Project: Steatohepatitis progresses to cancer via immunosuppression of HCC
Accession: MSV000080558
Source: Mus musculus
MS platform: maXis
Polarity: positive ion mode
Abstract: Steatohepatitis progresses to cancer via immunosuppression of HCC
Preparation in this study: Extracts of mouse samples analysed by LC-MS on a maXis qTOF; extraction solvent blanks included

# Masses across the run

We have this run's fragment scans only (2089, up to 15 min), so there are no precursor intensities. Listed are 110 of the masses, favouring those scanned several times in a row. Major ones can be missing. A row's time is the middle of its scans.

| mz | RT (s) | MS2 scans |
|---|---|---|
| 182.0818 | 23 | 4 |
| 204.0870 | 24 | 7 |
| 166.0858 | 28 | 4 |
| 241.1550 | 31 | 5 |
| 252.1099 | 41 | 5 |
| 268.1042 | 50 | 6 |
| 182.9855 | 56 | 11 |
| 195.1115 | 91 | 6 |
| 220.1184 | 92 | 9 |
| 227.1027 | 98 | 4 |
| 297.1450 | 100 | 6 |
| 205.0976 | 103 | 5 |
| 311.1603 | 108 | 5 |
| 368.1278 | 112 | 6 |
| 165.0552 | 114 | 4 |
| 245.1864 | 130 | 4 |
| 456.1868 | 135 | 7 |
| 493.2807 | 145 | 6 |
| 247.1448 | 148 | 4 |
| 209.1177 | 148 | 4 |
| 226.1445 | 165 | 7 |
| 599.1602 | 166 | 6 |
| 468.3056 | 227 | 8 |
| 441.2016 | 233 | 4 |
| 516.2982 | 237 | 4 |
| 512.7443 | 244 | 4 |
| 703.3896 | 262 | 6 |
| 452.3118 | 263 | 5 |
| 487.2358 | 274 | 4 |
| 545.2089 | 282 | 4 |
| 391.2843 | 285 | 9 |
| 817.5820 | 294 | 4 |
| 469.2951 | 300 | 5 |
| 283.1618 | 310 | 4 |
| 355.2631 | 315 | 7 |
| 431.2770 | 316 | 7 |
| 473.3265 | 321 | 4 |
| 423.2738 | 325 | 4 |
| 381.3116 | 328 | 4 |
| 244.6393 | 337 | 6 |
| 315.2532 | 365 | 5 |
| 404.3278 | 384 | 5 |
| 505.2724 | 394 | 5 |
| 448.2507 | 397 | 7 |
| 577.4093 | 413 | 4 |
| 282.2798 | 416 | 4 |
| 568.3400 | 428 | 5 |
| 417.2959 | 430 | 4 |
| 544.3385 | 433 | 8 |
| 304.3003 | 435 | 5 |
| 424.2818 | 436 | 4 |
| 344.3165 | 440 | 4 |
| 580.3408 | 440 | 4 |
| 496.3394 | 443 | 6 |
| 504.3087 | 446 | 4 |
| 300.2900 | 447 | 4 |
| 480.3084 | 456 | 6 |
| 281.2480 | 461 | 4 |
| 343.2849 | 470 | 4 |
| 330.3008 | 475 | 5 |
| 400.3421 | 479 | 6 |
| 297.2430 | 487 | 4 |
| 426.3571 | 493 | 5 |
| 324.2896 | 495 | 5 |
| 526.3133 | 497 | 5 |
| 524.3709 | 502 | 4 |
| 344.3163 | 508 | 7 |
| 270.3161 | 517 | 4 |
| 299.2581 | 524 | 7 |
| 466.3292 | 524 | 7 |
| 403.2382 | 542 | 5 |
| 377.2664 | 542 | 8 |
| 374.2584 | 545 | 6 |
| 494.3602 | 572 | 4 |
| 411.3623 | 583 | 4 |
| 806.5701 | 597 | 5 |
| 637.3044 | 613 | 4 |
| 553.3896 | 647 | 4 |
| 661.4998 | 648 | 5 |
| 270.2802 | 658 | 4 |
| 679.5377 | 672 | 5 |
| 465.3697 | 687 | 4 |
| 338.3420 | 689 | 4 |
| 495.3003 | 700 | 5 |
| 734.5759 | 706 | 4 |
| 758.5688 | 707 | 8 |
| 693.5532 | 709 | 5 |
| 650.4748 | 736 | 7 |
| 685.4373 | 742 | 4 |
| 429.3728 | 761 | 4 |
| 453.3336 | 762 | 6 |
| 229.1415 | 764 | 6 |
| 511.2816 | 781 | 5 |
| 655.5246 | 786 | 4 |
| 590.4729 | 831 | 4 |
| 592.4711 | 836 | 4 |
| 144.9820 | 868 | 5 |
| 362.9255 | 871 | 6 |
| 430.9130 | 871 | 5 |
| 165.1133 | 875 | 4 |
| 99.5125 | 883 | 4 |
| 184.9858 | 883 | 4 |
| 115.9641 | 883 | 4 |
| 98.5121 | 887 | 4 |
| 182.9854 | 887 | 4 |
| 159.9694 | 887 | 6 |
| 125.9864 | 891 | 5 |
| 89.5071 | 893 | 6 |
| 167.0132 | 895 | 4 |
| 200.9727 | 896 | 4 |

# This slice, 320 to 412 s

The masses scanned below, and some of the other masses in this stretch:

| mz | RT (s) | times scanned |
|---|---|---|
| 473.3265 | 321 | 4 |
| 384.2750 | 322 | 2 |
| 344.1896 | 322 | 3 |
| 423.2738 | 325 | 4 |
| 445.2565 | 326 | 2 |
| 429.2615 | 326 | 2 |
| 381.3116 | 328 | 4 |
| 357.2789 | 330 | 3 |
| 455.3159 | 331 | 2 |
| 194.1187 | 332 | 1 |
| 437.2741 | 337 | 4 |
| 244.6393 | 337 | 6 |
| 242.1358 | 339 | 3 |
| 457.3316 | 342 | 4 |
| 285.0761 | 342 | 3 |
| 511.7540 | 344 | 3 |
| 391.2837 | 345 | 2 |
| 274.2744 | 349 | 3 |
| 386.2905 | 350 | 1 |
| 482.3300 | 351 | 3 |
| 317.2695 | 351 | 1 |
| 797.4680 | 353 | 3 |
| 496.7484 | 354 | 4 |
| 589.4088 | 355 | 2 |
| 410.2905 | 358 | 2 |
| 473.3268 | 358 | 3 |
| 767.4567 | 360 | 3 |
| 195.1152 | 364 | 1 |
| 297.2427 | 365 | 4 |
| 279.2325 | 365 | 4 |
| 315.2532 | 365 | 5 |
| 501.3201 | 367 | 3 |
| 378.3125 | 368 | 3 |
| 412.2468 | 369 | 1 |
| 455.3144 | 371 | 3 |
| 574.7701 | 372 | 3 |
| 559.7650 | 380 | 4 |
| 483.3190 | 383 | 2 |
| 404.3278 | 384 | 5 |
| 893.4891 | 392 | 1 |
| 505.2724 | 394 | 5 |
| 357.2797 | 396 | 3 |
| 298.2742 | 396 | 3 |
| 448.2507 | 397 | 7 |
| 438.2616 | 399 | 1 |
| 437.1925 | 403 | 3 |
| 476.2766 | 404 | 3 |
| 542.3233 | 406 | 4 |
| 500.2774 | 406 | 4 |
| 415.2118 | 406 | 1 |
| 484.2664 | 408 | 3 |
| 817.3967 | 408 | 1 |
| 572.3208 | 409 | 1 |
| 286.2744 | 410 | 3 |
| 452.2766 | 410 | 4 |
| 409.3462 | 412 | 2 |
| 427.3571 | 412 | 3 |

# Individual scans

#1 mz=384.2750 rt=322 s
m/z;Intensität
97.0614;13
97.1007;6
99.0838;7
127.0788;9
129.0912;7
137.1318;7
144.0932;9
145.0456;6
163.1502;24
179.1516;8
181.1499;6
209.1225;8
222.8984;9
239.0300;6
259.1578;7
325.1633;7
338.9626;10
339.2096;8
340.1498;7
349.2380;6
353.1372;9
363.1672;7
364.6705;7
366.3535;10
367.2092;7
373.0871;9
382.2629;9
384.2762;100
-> Ion formula probably C21H38NO5+. A better scan would help confirm this.

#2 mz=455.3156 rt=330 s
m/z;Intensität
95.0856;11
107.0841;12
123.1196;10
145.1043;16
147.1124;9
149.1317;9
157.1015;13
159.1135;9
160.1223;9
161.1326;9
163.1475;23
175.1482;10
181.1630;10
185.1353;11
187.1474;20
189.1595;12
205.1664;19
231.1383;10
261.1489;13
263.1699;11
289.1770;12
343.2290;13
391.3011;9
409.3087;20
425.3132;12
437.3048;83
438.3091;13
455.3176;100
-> Ion formula probably C29H43O4+. Estimated probability 0.82.
Annotated peaks:
  m/z 95.0856 C7H11+
  m/z 107.0841 C8H11+
  m/z 149.1317 C11H17+
  m/z 157.1015 C12H13+
  m/z 161.1326 C12H17+
  m/z 163.1475 C12H19+
  m/z 175.1482 C13H19+
  m/z 187.1474 C14H19+
  m/z 231.1383 C15H19O2+
  m/z 261.1489 C16H21O3+
  m/z 289.1770 C18H25O3+
  m/z 343.2290 C22H31O3+
  m/z 391.3011 C28H39O+ (CH2O2 + H2O lost)
  m/z 409.3087 C28H41O2+ (CH2O2 lost)
  m/z 437.3048 C29H41O3+ (H2O lost)
  m/z 455.3176 precursor

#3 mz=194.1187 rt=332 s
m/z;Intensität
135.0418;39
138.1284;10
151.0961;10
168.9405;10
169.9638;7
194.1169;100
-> Ion formula probably C11H16NO2+. A better scan would help confirm this.

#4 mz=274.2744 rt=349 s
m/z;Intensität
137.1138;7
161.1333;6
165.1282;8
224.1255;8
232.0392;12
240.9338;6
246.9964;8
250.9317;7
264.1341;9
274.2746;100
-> Ion formula probably C16H36NO2+.

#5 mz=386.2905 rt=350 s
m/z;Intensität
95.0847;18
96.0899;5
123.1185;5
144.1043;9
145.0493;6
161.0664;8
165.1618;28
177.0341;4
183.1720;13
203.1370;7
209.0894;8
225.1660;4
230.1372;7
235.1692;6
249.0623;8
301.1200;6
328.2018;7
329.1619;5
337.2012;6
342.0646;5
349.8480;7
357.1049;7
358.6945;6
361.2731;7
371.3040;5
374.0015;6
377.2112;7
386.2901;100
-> Ion formula probably C21H40NO5+.

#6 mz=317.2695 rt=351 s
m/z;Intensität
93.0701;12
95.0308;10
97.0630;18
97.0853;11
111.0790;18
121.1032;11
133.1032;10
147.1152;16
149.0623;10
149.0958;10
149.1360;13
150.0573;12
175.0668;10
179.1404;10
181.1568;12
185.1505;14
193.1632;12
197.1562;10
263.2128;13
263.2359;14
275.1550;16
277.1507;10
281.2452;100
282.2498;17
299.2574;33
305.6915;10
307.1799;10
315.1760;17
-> Ion formula probably C18H37O4+. Estimated probability 0.86.
Structure candidates for C18H36O4 [M+H]+, most likely first:
  9,10-Dihydroxystearic acid, CCCCCCCCC(O)C(O)CCCCCCCC(=O)O 0.10
  10,11-dihydroxy stearic acid, CCCCCCCC(O)C(O)CCCCCCCCC(=O)O 0.04
  4,14-dihydroxy-octadecanoic acid, CCCCC(O)CCCCCCCCCC(O)CCC(=O)O 0.04
  not listed 0.82
Annotated peaks:
  m/z 93.0701 C7H9+
  m/z 97.0630 C6H9O+
  m/z 111.0790 C7H11O+
  m/z 147.1152 C11H15+
  m/z 149.0958 C10H13O+
  m/z 263.2359 C18H31O+ (3 H2O lost)
  m/z 281.2452 C18H33O2+ (2 H2O lost)
  m/z 299.2574 C18H35O3+ (H2O lost)

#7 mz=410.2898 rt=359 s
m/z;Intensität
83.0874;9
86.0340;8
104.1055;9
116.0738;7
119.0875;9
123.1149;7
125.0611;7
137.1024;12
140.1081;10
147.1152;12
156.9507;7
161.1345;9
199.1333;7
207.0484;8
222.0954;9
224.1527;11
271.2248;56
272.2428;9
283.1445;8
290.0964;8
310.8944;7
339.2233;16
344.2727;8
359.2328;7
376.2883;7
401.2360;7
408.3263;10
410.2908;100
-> Ion formula probably C23H40NO5+. A better scan would help confirm this.

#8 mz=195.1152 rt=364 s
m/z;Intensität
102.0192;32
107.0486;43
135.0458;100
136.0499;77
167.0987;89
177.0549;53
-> Ion formula probably C15H15+. Possibly formed in the source.

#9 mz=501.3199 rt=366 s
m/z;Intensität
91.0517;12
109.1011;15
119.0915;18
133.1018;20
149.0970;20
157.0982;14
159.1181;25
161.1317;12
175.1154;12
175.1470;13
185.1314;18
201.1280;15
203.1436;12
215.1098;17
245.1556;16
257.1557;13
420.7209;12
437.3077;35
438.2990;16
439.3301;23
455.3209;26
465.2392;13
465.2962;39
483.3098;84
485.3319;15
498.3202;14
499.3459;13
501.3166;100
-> Composition C30H45O6+; not identified further. Estimated probability 0.90.
Annotated peaks:
  m/z 109.1011 C8H13+
  m/z 133.1018 C10H13+
  m/z 149.0970 C10H13O+
  m/z 159.1181 C12H15+
  m/z 161.1317 C12H17+
  m/z 175.1470 C13H19+
  m/z 185.1314 C14H17+
  m/z 201.1280 C14H17O+
  m/z 203.1436 C14H19O+
  m/z 245.1556 C16H21O2+
  m/z 257.1557 C17H21O2+
  m/z 437.3077 C29H41O3+ (CH2O2 + H2O lost)
  m/z 465.2962 C30H41O4+ (2 H2O lost)
  m/z 483.3098 C30H43O5+ (H2O lost)

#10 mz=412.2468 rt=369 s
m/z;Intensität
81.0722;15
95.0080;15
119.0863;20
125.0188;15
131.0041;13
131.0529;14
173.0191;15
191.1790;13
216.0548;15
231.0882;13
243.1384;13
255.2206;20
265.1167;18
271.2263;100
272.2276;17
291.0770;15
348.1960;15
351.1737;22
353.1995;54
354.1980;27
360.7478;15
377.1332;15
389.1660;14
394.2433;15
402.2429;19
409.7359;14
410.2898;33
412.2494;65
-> lysophosphatidylethanolamine; LPE 13:0; C18H38NO7P; [M+H]+.
Annotated peaks:
  m/z 119.0863 C9H11+
  m/z 173.0191 C3H10O6P+
  m/z 191.1790 C14H23+
  m/z 271.2263 C16H31O3+
  m/z 348.1960 C16H31NO5P+
  m/z 412.2494 precursor

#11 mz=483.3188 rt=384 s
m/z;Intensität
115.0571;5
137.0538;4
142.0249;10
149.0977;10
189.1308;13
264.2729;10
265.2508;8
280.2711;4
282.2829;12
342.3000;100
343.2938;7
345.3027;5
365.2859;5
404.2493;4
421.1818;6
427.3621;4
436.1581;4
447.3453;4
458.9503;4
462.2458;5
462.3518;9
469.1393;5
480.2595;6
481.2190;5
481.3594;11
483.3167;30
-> A weak lead: PE-Cer 20:0;O3, C22H47N2O7P, [M+H]+. A better scan would help confirm this. Estimated probability 0.69.
Annotated peaks:
  m/z 142.0249 C2H9NO4P+
  m/z 149.0977 C10H13O+
  m/z 265.2508 C18H33O+
  m/z 342.3000 C20H40NO3+
  m/z 343.2938 C19H39N2O3+
  m/z 483.3167 precursor

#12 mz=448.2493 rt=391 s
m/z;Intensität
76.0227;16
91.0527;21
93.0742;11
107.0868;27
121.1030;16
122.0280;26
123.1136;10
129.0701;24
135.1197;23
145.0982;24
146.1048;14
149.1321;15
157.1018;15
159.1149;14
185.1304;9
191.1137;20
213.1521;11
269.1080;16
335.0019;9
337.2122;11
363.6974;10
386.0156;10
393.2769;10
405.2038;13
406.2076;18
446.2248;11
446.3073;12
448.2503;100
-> Ion formula probably C25H38NO4S+. A better scan would help confirm this. Estimated probability 0.75.
Annotated peaks:
  m/z 76.0227 C2H6NS+
  m/z 91.0527 C7H7+
  m/z 107.0868 C8H11+
  m/z 122.0280 C3H8NO2S+
  m/z 129.0701 C10H9+
  m/z 149.1321 C11H17+
  m/z 157.1018 C12H13+
  m/z 159.1149 C12H15+
  m/z 185.1304 C14H17+
  m/z 337.2122 C23H29O2+
  m/z 406.2076 C22H32NO4S+ (C3H6 lost)
  m/z 448.2503 precursor

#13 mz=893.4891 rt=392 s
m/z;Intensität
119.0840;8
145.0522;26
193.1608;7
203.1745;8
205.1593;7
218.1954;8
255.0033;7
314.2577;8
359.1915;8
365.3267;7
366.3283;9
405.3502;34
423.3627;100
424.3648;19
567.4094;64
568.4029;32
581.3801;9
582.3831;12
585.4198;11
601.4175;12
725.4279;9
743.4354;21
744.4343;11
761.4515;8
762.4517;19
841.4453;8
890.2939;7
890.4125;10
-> Composition C47H73O16+; not identified further. Estimated probability 0.97.
Structure candidates for C47H72O16 [M+H]+, most likely first:
  Soyasaponin gamma-A, CC1=C(O)C(=O)CC(OC2CC(C)(C)CC3C4=CCC5C6(C)CCC(OC7OC(C(=O)O)C(O)C(O)C7OC7OCC(O)C(O)C7O)C(C)(CO)C6CCC5(C)C4(C)CCC23C)O1 0.38
  not listed 0.62
Annotated peaks:
  m/z 119.0840 C9H11+
  m/z 205.1593 C14H21O+
  m/z 359.1915 C14H31O10+
  m/z 405.3502 C30H45+
  m/z 423.3627 C30H47O+
  m/z 581.3801 C36H53O6+
  m/z 601.4175 C29H61O12+
  m/z 761.4515 C42H65O12+

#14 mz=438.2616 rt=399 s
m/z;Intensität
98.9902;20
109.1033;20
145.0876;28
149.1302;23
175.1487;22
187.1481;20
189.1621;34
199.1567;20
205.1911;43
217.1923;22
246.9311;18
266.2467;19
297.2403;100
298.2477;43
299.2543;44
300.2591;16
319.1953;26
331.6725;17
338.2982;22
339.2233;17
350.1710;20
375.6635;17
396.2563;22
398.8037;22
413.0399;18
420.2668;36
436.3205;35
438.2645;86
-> Fragments are those of a lysophosphatidylethanolamine. Mass fits LPE 15:1, C20H40NO7P, as [M+H]+.
Annotated peaks:
  m/z 175.1487 C13H19+
  m/z 187.1481 C14H19+
  m/z 189.1621 C14H21+
  m/z 266.2467 C17H32NO+
  m/z 297.2403 C18H33O3+
  m/z 350.1710 C15H29NO6P+ (C5H12O lost)
  m/z 438.2645 precursor

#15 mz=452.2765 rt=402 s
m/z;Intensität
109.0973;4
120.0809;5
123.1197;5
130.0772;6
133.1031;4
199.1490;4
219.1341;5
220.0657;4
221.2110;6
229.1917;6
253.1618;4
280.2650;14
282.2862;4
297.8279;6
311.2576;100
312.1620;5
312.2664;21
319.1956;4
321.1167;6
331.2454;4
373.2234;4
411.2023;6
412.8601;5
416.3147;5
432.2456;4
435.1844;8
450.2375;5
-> LPE 16:1, C21H42NO7P, [M+H]+; lysophosphatidylethanolamine by its class-specific fragments.
Annotated peaks:
  m/z 120.0809 C8H10N+
  m/z 199.1490 C15H19+
  m/z 280.2650 C18H34NO+
  m/z 311.2576 C19H35O3+

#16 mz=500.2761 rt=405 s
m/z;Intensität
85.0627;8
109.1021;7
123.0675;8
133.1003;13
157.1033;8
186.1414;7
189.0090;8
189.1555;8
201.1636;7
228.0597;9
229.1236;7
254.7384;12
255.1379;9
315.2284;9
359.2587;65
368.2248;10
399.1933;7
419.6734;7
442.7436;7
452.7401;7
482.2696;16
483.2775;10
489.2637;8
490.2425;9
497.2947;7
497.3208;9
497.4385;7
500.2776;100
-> lysophosphatidylethanolamine; LPE 20:5; C25H42NO7P; [M+H]+.
Annotated peaks:
  m/z 109.1021 C8H13+
  m/z 133.1003 C10H13+
  m/z 201.1636 C15H21+
  m/z 229.1236 C15H17O2+
  m/z 315.2284 C21H31O2+
  m/z 359.2587 C23H35O3+
  m/z 368.2248 C23H30NO3+
  m/z 399.1933 C20H32O6P+
  m/z 482.2696 C25H41NO6P+ (H2O lost)
  m/z 500.2776 precursor

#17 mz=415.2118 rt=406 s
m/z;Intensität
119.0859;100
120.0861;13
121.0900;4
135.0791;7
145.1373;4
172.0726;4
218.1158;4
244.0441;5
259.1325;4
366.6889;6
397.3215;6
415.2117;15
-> Ion C24H31O6+, likely [M+H]+ of C24H30O6; structure open. Estimated probability 0.82.
Annotated peaks:
  m/z 119.0859 C9H11+
  m/z 135.0791 C9H11O+
  m/z 259.1325 C16H19O3+
  m/z 415.2117 precursor

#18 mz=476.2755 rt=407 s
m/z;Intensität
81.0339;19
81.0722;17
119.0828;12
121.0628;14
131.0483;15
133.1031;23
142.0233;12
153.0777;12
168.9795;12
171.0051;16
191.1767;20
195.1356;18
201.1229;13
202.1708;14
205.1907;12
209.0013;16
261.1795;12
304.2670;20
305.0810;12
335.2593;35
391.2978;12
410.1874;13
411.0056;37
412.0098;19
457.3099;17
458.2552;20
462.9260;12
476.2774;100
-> Lipid: LPE 18:3 (C23H42NO7P, [M+H]+).
Annotated peaks:
  m/z 81.0339 C5H5O+
  m/z 131.0483 C9H7O+
  m/z 171.0051 C3H8O6P+
  m/z 209.0013 C9H6O4P+
  m/z 305.0810 C12H18O7P+
  m/z 335.2593 C21H35O3+
  m/z 476.2774 precursor

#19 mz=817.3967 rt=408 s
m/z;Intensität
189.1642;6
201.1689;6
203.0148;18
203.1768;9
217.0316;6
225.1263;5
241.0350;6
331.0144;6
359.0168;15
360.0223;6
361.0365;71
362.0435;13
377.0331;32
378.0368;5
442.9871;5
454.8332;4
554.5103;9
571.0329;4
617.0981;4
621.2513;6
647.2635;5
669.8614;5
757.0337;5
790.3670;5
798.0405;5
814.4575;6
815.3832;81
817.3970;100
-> Composition C41H62NaO15+; not identified further. Estimated probability 0.94. Class: Prenol lipids.
Annotated peaks:
  m/z 189.1642 C14H21+
  m/z 203.0148 C5H8NaO7+
  m/z 217.0316 C6H10NaO7+
  m/z 241.0350 C10H9O7+
  m/z 817.3970 precursor

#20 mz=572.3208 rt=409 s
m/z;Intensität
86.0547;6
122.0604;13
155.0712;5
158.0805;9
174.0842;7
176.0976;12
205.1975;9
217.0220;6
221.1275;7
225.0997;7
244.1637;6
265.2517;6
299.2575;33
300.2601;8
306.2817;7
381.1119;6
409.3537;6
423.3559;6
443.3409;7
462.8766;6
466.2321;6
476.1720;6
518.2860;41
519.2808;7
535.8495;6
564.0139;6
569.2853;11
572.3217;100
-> Losses from the precursor: 3 H2O to 518.2860.

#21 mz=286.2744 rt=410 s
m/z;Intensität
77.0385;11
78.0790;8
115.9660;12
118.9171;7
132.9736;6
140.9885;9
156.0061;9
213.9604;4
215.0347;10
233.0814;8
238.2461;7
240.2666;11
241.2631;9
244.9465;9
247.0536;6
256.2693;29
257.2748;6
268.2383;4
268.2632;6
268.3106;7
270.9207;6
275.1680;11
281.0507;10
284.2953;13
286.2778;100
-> Losses from the precursor: H2O to 268.2632, CH2O2 to 240.2666.

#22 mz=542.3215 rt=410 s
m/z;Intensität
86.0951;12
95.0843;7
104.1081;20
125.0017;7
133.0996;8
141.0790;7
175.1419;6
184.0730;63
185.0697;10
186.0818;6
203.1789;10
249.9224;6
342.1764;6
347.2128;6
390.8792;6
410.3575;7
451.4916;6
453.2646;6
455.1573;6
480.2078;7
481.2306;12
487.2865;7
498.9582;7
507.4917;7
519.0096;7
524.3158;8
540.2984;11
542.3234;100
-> Fragments are those of a lysophosphatidylcholine. Mass fits LPC 20:5, C28H48NO7P, as [M+H]+.
Annotated peaks:
  m/z 86.0951 C5H12N+
  m/z 95.0843 C7H11+
  m/z 104.1081 C5H14NO+
  m/z 133.0996 C10H13+
  m/z 184.0730 C5H15NO4P+
  m/z 203.1789 C15H23+
  m/z 524.3158 C28H47NO6P+ (H2O lost)
  m/z 542.3234 precursor

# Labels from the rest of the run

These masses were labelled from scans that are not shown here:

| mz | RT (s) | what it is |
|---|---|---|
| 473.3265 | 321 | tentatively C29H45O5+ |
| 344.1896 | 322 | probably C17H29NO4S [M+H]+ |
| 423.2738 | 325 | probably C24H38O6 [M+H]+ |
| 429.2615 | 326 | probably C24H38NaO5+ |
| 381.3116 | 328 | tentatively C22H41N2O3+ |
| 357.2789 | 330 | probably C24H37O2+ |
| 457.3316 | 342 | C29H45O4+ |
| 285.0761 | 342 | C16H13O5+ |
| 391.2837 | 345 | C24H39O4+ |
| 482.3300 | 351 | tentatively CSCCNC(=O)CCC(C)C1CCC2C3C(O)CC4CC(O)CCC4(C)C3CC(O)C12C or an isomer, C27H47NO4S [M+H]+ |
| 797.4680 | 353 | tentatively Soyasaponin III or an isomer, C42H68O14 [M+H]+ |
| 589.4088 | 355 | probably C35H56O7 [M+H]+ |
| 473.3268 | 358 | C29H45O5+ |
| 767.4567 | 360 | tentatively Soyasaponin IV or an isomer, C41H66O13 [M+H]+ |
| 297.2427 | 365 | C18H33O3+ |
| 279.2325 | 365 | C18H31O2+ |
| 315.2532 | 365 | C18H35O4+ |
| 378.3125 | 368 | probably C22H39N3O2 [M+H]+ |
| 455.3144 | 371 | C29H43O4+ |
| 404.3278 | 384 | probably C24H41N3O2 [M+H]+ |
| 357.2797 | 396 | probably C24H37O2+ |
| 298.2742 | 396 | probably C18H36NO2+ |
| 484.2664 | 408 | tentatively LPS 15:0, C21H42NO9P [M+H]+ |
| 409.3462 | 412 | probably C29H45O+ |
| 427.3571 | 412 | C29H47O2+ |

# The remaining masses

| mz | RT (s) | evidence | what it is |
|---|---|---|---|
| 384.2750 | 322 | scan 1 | tentatively C21H38NO5+ |
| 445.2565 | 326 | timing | probably [M+Na]+ of the molecule that gives 423.2738 (C24H38O6) |
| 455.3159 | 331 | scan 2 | tentatively C29H43O4+ |
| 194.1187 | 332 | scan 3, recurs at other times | tentatively C11H16NO2+ (perhaps background, or a peak's tail) |
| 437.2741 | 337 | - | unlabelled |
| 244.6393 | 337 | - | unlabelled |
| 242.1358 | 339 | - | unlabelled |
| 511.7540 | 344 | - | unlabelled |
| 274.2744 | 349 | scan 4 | tentatively C16H36NO2+ |
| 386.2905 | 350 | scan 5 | tentatively C21H40NO5+ |
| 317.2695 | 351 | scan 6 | tentatively C18H37O4+ |
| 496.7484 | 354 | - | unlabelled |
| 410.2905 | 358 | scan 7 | tentatively C23H40NO5+ |
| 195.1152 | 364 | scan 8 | tentatively C15H15+ |
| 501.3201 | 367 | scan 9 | C30H45O6+ |
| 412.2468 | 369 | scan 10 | LPE 13:0, C18H38NO7P [M+H]+ |
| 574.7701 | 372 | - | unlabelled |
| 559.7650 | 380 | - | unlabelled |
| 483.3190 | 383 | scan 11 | tentatively PE-Cer 20:0;O3, C22H47N2O7P [M+H]+ |
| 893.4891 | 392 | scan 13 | C47H73O16+ |
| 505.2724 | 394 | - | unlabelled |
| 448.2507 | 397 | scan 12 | tentatively C25H38NO4S+ |
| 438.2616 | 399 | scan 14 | LPE 15:1, C20H40NO7P [M+H]+ |
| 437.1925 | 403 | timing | probably [M+Na]+ of the molecule that gives 415.2118 (C24H30O6) |
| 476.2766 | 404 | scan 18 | LPE 18:3, C23H42NO7P [M+H]+ |
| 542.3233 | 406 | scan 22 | LPC 20:5, C28H48NO7P [M+H]+ |
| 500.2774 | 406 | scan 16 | LPE 20:5, C25H42NO7P [M+H]+ |
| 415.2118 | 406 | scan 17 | probably C24H30O6 [M+H]+ |
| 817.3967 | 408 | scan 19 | C41H62NaO15+ |
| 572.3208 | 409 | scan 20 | unlabelled |
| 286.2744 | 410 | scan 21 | unlabelled |
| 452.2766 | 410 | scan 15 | LPE 16:1, C21H42NO7P [M+H]+ |

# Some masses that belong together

- At 325 s, 2 masses probably come from one molecule, C24H38O6: 423.2738 [M+H]+ and 445.2565 [M+Na]+.
- At 406 s, 2 masses probably come from one molecule, C24H30O6: 415.2118 [M+H]+ and 437.1925 [M+Na]+.